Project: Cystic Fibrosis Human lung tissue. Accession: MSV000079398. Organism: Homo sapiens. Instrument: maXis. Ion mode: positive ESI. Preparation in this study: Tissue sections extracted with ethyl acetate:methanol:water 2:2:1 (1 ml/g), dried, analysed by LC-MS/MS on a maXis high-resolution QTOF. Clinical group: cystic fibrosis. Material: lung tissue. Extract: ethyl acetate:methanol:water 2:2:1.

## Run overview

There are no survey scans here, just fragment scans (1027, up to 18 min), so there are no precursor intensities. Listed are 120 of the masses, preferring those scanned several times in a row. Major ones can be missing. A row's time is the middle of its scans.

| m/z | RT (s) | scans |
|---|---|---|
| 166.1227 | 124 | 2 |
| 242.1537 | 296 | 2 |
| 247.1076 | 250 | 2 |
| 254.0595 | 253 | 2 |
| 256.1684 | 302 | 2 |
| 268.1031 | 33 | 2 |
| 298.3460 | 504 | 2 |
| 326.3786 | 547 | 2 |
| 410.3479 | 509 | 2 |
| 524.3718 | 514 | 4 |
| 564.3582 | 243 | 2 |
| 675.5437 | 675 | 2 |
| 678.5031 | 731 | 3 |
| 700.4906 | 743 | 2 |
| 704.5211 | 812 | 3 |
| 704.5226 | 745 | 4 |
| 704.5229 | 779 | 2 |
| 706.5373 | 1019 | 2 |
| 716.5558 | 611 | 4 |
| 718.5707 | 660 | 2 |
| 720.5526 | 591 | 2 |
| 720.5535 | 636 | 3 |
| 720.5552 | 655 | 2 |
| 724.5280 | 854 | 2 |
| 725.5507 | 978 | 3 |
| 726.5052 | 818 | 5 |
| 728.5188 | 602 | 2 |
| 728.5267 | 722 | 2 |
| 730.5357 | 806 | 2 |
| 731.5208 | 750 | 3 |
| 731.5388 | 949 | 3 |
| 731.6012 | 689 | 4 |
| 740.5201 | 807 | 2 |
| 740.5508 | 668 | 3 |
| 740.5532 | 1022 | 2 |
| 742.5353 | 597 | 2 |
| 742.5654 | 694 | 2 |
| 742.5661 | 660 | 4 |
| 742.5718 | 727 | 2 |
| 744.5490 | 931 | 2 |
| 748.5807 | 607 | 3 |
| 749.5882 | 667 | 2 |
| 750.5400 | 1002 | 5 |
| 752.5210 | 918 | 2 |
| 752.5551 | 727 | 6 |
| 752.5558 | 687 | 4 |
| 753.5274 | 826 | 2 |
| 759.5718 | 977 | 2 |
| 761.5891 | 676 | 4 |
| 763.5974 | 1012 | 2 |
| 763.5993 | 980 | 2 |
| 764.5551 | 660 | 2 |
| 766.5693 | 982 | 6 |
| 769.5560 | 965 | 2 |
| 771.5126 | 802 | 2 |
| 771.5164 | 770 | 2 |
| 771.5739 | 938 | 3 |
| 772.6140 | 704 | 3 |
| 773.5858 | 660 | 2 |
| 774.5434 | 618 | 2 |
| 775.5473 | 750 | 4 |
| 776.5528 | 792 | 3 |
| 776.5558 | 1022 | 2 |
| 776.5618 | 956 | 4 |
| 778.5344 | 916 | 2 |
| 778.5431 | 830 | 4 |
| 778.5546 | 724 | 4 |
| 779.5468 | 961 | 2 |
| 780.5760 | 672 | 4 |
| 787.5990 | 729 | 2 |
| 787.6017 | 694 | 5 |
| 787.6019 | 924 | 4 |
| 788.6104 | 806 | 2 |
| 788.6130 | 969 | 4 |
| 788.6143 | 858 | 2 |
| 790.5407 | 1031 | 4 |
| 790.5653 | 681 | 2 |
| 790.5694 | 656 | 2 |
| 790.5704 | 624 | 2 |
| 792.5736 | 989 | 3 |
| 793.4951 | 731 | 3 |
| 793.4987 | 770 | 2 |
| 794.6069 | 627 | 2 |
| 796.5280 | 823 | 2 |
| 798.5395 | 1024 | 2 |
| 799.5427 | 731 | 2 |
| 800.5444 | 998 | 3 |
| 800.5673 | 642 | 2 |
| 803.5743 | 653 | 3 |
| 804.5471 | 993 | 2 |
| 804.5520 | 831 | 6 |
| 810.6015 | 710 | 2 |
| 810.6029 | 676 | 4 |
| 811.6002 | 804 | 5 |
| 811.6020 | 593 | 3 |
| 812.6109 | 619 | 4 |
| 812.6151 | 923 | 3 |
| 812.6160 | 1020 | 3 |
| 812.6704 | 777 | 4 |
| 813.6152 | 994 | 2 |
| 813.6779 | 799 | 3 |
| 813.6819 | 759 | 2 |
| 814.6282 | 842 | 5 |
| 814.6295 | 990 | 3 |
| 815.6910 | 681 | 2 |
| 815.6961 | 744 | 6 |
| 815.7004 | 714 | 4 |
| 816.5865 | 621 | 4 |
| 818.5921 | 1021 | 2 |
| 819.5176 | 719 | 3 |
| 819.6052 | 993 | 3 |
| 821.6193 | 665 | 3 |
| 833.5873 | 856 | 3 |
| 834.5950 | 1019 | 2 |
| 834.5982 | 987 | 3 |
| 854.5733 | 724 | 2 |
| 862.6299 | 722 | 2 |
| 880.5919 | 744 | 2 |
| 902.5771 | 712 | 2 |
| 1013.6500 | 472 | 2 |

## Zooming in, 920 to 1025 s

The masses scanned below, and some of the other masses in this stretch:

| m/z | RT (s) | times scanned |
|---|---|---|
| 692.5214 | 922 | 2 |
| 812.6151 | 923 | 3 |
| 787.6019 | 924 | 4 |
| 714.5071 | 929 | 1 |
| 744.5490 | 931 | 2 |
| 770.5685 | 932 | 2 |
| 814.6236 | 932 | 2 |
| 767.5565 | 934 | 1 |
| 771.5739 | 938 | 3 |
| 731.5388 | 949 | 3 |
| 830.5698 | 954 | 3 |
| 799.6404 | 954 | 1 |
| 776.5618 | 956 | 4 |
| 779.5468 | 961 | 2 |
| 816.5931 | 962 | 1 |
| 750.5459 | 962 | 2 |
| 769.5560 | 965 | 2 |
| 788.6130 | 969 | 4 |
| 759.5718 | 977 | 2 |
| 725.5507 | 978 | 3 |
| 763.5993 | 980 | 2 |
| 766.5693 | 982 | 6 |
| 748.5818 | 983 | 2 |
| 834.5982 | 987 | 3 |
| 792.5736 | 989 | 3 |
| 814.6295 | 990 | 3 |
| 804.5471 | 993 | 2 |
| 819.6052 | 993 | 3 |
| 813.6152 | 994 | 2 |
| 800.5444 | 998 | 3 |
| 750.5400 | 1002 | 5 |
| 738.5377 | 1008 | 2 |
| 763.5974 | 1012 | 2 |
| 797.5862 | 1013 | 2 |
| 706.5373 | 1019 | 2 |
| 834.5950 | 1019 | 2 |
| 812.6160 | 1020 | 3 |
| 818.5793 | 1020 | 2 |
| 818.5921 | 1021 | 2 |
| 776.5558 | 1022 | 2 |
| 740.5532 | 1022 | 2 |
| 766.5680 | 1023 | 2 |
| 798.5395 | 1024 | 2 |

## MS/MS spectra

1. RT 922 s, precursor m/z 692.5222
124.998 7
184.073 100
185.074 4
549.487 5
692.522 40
[M+H]+ of PC 29:0, C37H74NO8P. Confidence 1.00.

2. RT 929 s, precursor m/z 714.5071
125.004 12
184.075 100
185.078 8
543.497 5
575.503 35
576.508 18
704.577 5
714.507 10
Ion formula probably C39H73NO8P+. This ion alone may not settle the call. Confidence 0.83.

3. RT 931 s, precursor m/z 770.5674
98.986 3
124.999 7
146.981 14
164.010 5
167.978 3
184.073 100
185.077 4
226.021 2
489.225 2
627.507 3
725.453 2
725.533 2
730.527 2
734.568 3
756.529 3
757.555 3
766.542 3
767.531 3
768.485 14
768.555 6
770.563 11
Ion C43H81NO8P+, likely [M+H]+ of C43H80NO8P; structure open. Confidence 1.00. Class: Glycerophospholipids.
Peak formulas, by exact mass:
- m/z 164.010 C4H7NO4P+

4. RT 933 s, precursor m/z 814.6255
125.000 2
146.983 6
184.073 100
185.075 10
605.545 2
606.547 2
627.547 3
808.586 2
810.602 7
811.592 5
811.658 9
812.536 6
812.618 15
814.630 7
Ion C46H89NO8P+, likely [M+H]+ of C46H88NO8P; structure open. Confidence 0.96. Class: Glycerophospholipids.

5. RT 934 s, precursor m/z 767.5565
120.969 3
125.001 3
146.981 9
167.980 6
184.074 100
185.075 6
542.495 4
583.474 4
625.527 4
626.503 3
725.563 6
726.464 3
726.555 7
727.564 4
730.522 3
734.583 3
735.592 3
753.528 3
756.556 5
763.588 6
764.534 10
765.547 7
A weak lead: PC 32:0;O2, C40H80NO10P, [M+H]+. What was isolated is the M+1 isotope of that ion. Confidence 0.57.

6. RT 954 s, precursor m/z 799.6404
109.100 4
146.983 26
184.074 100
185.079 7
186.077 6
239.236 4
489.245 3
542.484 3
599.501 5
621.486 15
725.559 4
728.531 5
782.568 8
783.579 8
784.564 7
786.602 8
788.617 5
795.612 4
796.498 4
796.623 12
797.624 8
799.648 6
Likely the lipid PC O-38:3 (C46H88NO7P, [M+H]+). What was isolated is the M+1 isotope of that ion. Confidence 0.74.

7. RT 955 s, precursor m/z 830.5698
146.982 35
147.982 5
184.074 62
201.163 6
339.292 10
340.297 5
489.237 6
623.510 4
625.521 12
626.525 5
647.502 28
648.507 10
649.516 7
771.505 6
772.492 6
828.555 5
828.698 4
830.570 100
The ion is C46H82NNaO8P+. Confidence 0.94. Class: Glycerophospholipids.
Peak formulas, by exact mass:
- m/z 340.297 C22H39NNa+
- m/z 489.237 C25H39NaO6P+
- m/z 771.505 C43H73NaO8P+ loss of C3H9N
- m/z 772.492 C42H72NNaO8P+ loss of C4H10
- m/z 830.570 C46H82NNaO8P+ precursor

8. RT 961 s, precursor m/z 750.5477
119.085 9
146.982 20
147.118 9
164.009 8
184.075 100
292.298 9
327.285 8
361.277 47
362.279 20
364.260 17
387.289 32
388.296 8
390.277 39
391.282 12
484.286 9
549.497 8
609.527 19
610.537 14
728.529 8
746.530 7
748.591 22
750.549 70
The ion is C43H77NO7P+. Confidence 0.99. Class: Glycerophospholipids.
Peak formulas, by exact mass:
- m/z 119.085 C9H11+
- m/z 147.118 C11H15+
- m/z 292.298 C20H38N+
- m/z 361.277 C23H37O3+
- m/z 364.260 C18H39NO4P+
- m/z 387.289 C25H39O3+
- m/z 388.296 C21H43NO3P+
- m/z 484.286 C25H43NO6P+
- m/z 549.497 C32H70O4P+
- m/z 609.527 C41H69O3+
- m/z 750.549 C43H77NO7P+ precursor

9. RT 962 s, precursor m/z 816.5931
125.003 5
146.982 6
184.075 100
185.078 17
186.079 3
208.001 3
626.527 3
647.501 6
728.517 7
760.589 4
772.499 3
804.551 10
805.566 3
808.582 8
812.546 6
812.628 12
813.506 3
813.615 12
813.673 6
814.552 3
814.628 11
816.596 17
Ion formula probably C46H84NNaO7P+. This ion alone may not settle the call. Confidence 0.81.

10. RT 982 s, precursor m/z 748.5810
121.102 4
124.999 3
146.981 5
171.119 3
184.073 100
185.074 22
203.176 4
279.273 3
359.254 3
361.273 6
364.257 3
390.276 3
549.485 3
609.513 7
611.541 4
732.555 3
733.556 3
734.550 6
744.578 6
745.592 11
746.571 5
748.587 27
Ion C41H83NO8P+, likely [M+H]+ of C41H82NO8P; structure open. Confidence 0.92.
Peak formulas, by exact mass:
- m/z 121.102 C9H13+
- m/z 361.273 C23H37O3+
- m/z 748.587 C41H83NO8P+ precursor

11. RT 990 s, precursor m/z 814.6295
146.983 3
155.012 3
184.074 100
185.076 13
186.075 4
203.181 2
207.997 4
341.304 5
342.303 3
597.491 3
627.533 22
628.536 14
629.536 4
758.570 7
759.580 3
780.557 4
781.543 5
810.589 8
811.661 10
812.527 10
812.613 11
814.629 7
Ion C46H89NO8P+, likely [M+H]+ of C46H88NO8P; structure open. Confidence 0.90. Class: Glycerophospholipids. A better scan would help confirm this.
Peak formulas, by exact mass:
- m/z 341.304 C21H41O3+
- m/z 758.570 C42H81NO8P+ loss of C4H8
- m/z 814.629 C46H89NO8P+ precursor

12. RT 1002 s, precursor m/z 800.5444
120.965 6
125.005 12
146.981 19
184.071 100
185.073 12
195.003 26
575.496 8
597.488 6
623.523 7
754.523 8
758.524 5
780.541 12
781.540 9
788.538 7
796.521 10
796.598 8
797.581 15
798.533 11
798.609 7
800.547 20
Ion formula probably C43H79NO10P+.

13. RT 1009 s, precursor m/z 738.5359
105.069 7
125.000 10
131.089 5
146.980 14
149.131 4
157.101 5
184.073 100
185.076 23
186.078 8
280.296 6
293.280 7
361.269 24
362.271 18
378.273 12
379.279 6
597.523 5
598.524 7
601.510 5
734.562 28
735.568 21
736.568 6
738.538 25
Ion formula probably C42H77NO7P+. Confidence 0.69. Class: Glycerophospholipids.
Peak formulas, by exact mass:
- m/z 105.069 C8H9+
- m/z 157.101 C12H13+
- m/z 362.271 C22H36NO3+
- m/z 597.523 C40H69O3+
- m/z 598.524 C39H68NO3+
- m/z 738.538 C42H77NO7P+ precursor

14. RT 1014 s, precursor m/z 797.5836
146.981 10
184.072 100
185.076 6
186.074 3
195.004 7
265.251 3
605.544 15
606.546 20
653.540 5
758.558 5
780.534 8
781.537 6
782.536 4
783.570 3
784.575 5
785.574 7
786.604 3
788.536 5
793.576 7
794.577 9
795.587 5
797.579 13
Ion formula probably C45H83NO8P+. What was isolated is the M+1 isotope of that ion. Confidence 0.53.

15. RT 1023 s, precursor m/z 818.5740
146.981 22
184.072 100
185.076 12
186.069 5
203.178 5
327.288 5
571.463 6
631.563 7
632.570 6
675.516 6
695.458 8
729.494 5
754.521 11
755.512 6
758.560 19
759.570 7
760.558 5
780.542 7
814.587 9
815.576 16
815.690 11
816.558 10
Ion formula probably C45H82NNaO8P+. This ion alone may not settle the call. Confidence 0.79.
Peak formulas, by exact mass:
- m/z 327.288 C20H39O3+
- m/z 695.458 C37H69NaO8P+

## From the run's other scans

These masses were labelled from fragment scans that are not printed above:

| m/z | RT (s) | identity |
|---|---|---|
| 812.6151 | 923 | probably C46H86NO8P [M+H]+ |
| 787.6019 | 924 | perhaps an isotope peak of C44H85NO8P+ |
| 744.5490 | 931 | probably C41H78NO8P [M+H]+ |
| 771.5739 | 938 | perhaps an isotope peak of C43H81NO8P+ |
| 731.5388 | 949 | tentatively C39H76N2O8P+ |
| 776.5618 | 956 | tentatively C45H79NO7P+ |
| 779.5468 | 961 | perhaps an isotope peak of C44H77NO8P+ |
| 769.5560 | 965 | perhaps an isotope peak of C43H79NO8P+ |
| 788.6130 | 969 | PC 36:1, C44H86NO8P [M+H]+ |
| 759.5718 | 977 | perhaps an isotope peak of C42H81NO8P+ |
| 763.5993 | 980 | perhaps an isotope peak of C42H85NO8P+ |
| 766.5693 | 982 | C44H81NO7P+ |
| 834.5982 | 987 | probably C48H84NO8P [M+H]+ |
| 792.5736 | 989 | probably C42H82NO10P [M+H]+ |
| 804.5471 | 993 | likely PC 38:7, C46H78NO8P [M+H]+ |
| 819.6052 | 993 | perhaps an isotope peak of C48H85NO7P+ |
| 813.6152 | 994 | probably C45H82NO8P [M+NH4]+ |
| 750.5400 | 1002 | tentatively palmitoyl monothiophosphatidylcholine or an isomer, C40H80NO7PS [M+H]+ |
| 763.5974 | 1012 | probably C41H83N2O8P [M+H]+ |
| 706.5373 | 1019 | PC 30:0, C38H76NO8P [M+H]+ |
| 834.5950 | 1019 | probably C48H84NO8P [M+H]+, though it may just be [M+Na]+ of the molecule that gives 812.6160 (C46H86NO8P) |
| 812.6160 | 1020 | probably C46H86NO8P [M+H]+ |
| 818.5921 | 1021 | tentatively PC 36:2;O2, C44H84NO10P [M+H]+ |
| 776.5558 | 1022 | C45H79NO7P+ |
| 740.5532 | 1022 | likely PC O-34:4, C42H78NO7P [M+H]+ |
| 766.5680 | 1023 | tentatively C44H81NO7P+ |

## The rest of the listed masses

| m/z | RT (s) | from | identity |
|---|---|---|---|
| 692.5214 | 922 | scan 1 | PC 29:0, C37H74NO8P [M+H]+ |
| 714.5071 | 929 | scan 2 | tentatively C39H73NO8P+ |
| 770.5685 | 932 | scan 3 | probably C43H80NO8P [M+H]+ |
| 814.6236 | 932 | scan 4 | probably C46H88NO8P [M+H]+ |
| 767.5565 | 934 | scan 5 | perhaps an isotope peak of C40H81NO10P+ |
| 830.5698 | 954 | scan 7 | C46H82NNaO8P+ |
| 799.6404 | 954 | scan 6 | perhaps an isotope peak of C46H89NO7P+ |
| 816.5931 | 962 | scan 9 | tentatively C46H84NNaO7P+ |
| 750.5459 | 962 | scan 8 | C43H77NO7P+ |
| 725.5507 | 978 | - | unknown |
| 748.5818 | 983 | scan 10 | probably C41H82NO8P [M+H]+ |
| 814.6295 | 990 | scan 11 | probably C46H88NO8P [M+H]+ |
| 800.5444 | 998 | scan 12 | tentatively C43H79NO10P+ |
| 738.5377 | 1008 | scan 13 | tentatively C42H77NO7P+ |
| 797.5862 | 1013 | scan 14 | perhaps an isotope peak of C45H83NO8P+ |
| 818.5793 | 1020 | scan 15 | tentatively C45H82NNaO8P+ |
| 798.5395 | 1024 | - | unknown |